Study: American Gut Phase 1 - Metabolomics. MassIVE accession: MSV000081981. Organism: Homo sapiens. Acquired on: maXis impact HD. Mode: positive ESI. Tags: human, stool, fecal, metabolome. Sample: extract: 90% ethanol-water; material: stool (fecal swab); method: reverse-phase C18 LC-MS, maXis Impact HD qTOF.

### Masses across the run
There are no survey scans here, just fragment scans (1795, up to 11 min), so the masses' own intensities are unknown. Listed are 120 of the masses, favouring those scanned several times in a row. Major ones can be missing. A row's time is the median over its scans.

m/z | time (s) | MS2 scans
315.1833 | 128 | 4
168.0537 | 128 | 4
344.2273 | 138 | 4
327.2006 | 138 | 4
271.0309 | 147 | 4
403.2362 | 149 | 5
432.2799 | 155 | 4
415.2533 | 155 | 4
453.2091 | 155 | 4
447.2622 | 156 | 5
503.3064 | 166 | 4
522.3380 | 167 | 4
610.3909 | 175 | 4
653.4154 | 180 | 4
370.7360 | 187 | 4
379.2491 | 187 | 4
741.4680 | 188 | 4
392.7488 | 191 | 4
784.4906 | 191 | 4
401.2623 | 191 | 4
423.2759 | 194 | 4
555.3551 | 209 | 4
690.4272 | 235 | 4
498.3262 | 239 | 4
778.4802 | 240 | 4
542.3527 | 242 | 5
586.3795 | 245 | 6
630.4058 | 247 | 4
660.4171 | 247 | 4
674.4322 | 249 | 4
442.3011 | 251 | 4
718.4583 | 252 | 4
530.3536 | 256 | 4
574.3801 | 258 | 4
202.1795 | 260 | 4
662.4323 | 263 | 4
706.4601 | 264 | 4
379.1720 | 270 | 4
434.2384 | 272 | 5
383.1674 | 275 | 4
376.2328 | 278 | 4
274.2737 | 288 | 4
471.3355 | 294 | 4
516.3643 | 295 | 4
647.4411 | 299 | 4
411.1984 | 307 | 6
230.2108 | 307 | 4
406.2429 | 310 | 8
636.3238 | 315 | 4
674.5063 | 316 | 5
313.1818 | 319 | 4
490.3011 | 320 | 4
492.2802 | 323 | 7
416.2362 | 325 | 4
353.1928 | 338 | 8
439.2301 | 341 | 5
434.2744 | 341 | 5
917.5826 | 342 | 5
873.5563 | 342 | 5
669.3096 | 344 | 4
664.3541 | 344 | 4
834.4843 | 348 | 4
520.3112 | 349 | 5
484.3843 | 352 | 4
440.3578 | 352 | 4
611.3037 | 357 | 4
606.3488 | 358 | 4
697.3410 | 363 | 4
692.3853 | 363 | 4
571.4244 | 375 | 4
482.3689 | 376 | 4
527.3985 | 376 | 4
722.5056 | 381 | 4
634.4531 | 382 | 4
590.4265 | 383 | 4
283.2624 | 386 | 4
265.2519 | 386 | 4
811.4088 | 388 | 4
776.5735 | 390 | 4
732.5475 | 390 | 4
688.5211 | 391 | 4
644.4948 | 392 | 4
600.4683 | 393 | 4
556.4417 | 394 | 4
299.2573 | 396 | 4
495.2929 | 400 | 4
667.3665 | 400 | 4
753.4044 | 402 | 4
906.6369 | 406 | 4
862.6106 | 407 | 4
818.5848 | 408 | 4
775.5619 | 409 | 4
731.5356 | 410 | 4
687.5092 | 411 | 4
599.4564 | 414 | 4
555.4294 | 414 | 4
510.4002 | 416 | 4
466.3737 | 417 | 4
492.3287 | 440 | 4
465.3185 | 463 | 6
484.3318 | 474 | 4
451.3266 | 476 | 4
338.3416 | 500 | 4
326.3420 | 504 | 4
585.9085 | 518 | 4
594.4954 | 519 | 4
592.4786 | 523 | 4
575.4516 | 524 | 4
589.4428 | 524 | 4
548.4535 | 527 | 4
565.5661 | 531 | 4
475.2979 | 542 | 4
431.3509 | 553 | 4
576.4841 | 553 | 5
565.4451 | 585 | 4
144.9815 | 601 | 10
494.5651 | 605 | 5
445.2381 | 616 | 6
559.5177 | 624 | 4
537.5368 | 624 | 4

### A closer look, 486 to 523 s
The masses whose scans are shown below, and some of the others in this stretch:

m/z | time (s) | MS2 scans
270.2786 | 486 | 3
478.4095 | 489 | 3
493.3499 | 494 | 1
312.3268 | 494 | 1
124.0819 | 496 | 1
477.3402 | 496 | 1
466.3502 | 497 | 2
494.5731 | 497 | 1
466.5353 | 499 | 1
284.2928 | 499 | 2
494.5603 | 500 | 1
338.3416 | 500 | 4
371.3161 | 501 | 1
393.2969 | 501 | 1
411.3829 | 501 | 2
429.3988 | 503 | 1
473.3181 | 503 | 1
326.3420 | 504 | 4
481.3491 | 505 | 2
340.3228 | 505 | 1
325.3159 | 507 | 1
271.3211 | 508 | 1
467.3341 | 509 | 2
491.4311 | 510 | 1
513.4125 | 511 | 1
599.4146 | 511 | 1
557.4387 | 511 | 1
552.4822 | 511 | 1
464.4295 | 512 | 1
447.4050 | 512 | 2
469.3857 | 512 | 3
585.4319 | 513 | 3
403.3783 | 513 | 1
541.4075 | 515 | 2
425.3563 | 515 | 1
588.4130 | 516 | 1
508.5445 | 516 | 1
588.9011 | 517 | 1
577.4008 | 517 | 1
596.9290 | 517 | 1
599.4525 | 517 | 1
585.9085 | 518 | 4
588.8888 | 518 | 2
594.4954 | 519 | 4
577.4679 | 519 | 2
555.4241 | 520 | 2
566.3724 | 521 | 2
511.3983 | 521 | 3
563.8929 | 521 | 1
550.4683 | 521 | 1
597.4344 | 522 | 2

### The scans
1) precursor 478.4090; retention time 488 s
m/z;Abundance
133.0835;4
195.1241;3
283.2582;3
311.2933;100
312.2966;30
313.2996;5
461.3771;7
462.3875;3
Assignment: The ion is C26H56NO6+. Some main peaks are unassigned, so the spectrum may be mixed.

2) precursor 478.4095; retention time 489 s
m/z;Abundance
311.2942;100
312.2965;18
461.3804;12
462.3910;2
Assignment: Precursor loses NH3 to 461.3804. The ion is C26H56NO6+. Some main peaks are unassigned, so the spectrum may be mixed.

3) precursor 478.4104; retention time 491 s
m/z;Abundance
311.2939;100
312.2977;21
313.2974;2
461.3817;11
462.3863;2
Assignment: Precursor loses NH3 to 461.3817. The ion is C26H56NO6+. Some main peaks are unassigned, so the spectrum may be mixed.

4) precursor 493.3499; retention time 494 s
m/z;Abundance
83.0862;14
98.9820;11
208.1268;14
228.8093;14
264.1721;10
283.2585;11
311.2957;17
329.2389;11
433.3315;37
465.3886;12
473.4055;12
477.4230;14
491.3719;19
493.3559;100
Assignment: By mass alone: 83.0862 C6H11+.

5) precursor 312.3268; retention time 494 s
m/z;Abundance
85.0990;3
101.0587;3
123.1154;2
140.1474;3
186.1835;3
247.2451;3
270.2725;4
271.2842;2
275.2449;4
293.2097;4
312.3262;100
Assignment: Best ion formula, uncertain: C20H42NO+. This scan alone may not settle the call.

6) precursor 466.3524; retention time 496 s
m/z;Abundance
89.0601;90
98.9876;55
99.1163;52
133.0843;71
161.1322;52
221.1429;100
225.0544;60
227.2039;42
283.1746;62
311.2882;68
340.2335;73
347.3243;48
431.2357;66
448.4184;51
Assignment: Best ion formula, uncertain: C27H48NO5+.

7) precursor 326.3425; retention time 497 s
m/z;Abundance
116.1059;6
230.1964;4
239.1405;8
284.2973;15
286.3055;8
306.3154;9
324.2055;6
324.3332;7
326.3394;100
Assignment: Best ion formula, uncertain: C21H44NO+. This scan alone may not settle the call.

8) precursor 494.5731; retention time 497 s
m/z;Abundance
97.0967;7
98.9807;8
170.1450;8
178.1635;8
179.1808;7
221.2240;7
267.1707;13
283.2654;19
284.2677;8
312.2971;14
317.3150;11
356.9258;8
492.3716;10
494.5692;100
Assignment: No annotation.

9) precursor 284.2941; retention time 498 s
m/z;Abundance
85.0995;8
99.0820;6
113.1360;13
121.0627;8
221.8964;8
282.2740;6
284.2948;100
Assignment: Best ion formula, uncertain: C18H38NO+.

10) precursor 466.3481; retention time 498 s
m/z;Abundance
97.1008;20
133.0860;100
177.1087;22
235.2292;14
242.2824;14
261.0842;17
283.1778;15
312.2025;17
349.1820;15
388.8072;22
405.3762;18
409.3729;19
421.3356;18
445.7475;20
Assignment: By mass alone: 133.0860 C6H13O3+, 97.1008 C7H13+.

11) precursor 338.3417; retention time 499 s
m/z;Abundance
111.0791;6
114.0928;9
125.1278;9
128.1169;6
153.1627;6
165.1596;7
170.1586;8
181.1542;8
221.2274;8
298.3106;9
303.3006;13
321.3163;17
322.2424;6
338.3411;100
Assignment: A weak lead: FA 22:1 amide, C22H43NO, [M+H]+.

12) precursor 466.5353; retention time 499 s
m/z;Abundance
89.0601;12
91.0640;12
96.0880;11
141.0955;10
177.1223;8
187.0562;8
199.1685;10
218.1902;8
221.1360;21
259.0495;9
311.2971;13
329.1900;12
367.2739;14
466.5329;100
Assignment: Best ion formula, uncertain: C32H68N+. This scan alone may not settle the call.

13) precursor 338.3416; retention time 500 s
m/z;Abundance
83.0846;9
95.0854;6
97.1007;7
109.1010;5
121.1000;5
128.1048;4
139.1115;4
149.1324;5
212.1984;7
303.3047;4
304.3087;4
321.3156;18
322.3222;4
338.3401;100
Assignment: Precursor loses NH3 to 321.3156, H2O + NH3 to 303.3047. Likely the lipid FA 22:1 amide (C22H43NO, [M+H]+).

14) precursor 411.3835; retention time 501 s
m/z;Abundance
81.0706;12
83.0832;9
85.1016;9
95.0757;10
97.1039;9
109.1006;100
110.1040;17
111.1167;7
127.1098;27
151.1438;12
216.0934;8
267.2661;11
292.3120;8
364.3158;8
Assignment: Likely formula C26H50O3 ([M+H]+, ion C26H51O3+). This scan alone may not settle the call.
Possible structures for C26H50O3 [M+H]+ (probability): 4-(oxolan-2-yl)butan-2-yl octadecanoate, CCCCCCCCCCCCCCCCCC(=O)OC(C)CCC1CCCO1: 0.13; octyl (Z,12R)-12-hydroxyoctadec-9-enoate, CCCCCCCCOC(=O)CCCCCCCC=CCC(O)CCCCCC: 0.03; something else: 0.84

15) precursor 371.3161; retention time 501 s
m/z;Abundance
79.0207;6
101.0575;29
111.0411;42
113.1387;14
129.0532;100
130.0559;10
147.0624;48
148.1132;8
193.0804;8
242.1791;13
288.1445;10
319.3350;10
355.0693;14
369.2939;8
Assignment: The ion is C22H43O4+. This scan alone may not settle the call. Some main peaks are unassigned, so the spectrum may be mixed.

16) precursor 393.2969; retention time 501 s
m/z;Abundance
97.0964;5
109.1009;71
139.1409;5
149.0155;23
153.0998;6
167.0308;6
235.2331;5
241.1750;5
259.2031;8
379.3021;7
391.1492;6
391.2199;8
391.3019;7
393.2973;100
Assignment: Likely formula C22H42O4 ([M+Na]+, ion C22H42NaO4+). This scan alone may not settle the call.
Possible structures for C22H42O4 [M+Na]+ (probability): Dioctyl adipate, CCCCCCCCOC(=O)CCCCC(=O)OCCCCCCCC: 0.16; something else: 0.84

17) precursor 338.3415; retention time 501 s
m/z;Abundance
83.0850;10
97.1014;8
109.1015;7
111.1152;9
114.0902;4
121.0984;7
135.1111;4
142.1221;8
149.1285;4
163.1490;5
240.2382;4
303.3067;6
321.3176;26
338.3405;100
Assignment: The ion is C22H44NO+.

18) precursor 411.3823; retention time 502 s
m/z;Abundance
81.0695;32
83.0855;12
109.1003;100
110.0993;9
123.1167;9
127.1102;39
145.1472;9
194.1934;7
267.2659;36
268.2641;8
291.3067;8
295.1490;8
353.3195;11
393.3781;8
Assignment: The ion is C26H51O3+. This scan alone may not settle the call.
Possible structures for C26H50O3 [M+H]+ (probability): octyl (Z,12R)-12-hydroxyoctadec-9-enoate, CCCCCCCCOC(=O)CCCCCCCC=CCC(O)CCCCCC: 0.06; 4-(oxolan-2-yl)butan-2-yl octadecanoate, CCCCCCCCCCCCCCCCCC(=O)OC(C)CCC1CCCO1: 0.06; something else: 0.88

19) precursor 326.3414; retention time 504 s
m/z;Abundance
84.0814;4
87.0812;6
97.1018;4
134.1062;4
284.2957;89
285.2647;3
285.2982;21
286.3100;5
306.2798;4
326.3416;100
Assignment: Likely formula C21H43NO ([M+H]+, ion C21H44NO+). Class: Fatty Acyls.
Possible structures for C21H43NO [M+H]+ (probability): N-propan-2-yloctadecanamide, CCCCCCCCCCCCCCCCCC(=O)NC(C)C: 0.43; something else: 0.57

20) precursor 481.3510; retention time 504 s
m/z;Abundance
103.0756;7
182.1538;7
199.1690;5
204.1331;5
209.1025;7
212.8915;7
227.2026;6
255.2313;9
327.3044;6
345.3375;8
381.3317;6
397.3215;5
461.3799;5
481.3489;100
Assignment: The ion is C26H50NaO6+. This ion alone may not settle the call.

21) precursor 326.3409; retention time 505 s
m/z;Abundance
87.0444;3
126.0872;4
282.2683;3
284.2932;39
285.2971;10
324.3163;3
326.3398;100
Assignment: Precursor loses C3H6 to 284.2932. Best ion formula, uncertain: C21H44NO+.

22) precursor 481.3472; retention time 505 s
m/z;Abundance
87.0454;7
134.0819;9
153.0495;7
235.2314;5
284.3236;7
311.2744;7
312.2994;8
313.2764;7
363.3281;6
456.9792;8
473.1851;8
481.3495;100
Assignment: Best ion formula, uncertain: C26H50NaO6+. This ion alone may not settle the call.

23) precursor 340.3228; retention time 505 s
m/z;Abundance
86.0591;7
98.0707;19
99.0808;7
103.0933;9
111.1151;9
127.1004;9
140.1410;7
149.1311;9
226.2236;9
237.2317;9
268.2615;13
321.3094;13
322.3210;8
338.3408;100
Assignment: By mass alone: 99.0808 C6H11O+, 98.0707 C4H8N3+, 86.0591 C4H8NO+.

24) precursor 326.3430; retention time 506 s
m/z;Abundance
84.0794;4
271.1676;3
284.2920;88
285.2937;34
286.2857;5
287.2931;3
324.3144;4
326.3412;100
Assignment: The ion is C21H44NO+. This scan alone may not settle the call.

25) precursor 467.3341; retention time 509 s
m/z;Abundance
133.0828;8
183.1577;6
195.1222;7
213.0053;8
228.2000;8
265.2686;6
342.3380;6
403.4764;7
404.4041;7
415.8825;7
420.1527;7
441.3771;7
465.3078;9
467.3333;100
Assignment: Best ion formula, uncertain: C25H48NaO6+. This ion alone may not settle the call.

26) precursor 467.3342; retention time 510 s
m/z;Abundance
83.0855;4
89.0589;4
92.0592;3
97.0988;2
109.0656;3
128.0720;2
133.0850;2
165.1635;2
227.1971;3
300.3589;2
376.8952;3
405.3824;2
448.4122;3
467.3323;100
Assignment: Best ion formula, uncertain: C25H48NaO6+. This ion alone may not settle the call.

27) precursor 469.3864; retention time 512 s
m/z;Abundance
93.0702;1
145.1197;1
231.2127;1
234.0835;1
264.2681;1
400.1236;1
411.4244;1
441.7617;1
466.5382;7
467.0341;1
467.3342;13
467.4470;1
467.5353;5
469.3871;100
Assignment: Best ion formula, uncertain: C26H54NaO5+. This ion alone may not settle the call.

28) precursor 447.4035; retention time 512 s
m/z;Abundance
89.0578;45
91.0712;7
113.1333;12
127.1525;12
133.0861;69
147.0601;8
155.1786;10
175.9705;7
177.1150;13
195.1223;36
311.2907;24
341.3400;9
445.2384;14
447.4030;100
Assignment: Best ion formula, uncertain: C26H55O5+. This scan alone may not settle the call.

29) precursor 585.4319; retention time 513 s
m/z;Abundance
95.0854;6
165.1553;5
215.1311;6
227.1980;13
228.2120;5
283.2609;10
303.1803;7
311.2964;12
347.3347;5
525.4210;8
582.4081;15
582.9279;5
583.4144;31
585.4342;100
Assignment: Best ion formula, uncertain: C31H62NaO8+. This scan alone may not settle the call.

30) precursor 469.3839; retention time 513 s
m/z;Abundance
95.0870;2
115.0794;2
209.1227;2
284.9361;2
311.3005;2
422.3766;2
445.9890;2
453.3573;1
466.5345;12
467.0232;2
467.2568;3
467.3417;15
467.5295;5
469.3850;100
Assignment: Best ion formula, uncertain: C26H54NaO5+. This ion alone may not settle the call.

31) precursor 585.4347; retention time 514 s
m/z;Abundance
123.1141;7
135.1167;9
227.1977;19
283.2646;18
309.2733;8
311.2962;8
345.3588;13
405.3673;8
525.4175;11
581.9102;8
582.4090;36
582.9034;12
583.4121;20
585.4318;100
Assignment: Best ion formula, uncertain: C31H62NaO8+. This scan alone may not settle the call.

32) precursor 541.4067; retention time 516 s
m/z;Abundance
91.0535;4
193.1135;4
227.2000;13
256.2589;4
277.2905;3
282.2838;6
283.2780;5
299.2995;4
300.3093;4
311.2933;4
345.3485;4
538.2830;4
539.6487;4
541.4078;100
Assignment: Best ion formula, uncertain: C29H58NaO7+. This ion alone may not settle the call.

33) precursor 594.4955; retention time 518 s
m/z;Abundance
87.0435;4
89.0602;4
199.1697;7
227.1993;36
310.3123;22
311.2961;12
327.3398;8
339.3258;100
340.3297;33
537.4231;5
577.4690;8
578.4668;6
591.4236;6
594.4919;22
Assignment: Likely formula C32H64O8 ([M+NH4]+, ion C32H68NO8+).

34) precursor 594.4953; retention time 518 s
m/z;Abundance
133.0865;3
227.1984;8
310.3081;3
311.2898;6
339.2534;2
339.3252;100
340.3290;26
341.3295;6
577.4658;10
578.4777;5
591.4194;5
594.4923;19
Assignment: Precursor loses NH3 to 577.4658. Likely formula C32H64O8 ([M+NH4]+, ion C32H68NO8+). Some main peaks are unassigned, so the spectrum may be mixed.

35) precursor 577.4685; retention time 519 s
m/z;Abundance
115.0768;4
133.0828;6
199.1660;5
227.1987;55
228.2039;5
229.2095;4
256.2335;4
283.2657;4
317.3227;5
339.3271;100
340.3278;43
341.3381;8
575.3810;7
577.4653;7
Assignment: Appears at about the same time as scan 33, and together they fit one molecule, C32H64O8, as [M+NH4]+ there and [M+H]+ here. That would make the ion C32H65O8+.

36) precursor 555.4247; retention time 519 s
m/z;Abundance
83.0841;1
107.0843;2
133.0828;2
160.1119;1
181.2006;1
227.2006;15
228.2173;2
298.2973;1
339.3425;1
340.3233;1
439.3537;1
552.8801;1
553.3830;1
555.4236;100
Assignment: [M+Na]+ of C30H60O7; a weak lead is CCCCCCCCCCCC(=O)OCCOCCOCCOCCOCCOCCCCCCCC or something close to it. This scan alone may not settle the call.

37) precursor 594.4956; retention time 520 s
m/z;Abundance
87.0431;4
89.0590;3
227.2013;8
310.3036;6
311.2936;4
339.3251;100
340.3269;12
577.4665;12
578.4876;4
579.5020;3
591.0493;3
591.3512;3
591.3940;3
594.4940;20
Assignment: Precursor loses NH3 to 577.4665. Likely formula C32H64O8 ([M+NH4]+, ion C32H68NO8+). Some main peaks are unassigned, so the spectrum may be mixed.

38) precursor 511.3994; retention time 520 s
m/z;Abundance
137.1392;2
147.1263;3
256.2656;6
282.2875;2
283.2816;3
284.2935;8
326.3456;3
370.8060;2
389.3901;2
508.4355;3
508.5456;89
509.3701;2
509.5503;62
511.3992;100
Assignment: Best ion formula, uncertain: C28H56NaO6+. This scan alone may not settle the call. Some main peaks are unassigned, so the spectrum may be mixed.

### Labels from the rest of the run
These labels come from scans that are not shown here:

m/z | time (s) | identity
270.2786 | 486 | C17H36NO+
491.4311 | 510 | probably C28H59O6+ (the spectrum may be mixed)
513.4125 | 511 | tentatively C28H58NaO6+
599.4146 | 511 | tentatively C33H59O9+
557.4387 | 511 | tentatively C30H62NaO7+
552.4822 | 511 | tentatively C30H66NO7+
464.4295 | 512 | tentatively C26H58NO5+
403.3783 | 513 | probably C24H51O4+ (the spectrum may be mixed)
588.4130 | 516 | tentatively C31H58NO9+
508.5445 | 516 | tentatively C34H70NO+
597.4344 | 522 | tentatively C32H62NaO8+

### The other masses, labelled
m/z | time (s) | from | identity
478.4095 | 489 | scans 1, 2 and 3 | probably C26H56NO6+ (the spectrum may be mixed)
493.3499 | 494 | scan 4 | no label
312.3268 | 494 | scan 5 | tentatively C20H42NO+
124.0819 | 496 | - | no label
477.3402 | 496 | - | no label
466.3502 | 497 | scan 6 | tentatively C27H48NO5+
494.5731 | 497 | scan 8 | no label
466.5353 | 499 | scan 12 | tentatively C32H68N+
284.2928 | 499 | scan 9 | tentatively C18H38NO+
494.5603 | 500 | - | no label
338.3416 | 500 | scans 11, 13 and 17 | likely FA 22:1 amide, C22H43NO [M+H]+, usually a lab contaminant
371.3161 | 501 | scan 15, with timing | probably [M+H]+ of the molecule that gives 393.2969 (C22H42O4)
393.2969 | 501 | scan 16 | probably C22H42O4 [M+Na]+
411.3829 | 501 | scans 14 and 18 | probably C26H50O3 [M+H]+
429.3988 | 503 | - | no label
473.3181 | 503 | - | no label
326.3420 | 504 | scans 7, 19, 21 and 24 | probably C21H43NO [M+H]+
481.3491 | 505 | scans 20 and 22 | probably C26H50NaO6+
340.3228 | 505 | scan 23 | no label
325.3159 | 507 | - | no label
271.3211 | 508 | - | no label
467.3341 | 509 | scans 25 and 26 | tentatively C25H48NaO6+
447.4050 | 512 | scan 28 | tentatively C26H55O5+
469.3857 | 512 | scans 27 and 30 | tentatively C26H54NaO5+
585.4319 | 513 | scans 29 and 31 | tentatively C31H62NaO8+
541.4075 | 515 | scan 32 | tentatively C29H58NaO7+
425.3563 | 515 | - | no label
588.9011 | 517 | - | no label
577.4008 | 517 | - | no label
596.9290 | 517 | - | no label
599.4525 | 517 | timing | probably [M+Na]+ of the molecule that gives 594.4954 (C32H64O8)
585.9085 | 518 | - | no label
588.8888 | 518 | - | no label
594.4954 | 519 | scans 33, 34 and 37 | probably C32H64O8 [M+NH4]+
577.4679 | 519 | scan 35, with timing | probably [M+H]+ of the molecule that gives 594.4954 (C32H64O8)
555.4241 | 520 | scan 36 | tentatively CCCCCCCCCCCC(=O)OCCOCCOCCOCCOCCOCCCCCCCC or an isomer, C30H60O7 [M+Na]+, usually a lab contaminant
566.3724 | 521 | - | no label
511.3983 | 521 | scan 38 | tentatively C28H56NaO6+ (the spectrum may be mixed)
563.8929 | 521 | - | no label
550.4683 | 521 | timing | probably [M+NH4]+ of the molecule that gives 555.4241 (tentatively CCCCCCCCCCCC(=O)OCCOCCOCCOCCOCCOCCCCCCCC or an isomer), usually a lab contaminant

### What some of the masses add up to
- At 501 s, 2 masses probably come from one molecule, C22H42O4: 393.2969 [M+Na]+ and 371.3161 [M+H]+.
- At 519 s, 3 masses probably come from one molecule, C32H64O8: 594.4954 [M+NH4]+, 577.4679 [M+H]+ and 599.4525 [M+Na]+.
- At 520 s, 2 masses probably come from one molecule, tentatively CCCCCCCCCCCC(=O)OCCOCCOCCOCCOCCOCCCCCCCC or an isomer (C30H60O7), usually a lab contaminant: 555.4241 [M+Na]+ and 550.4683 [M+NH4]+.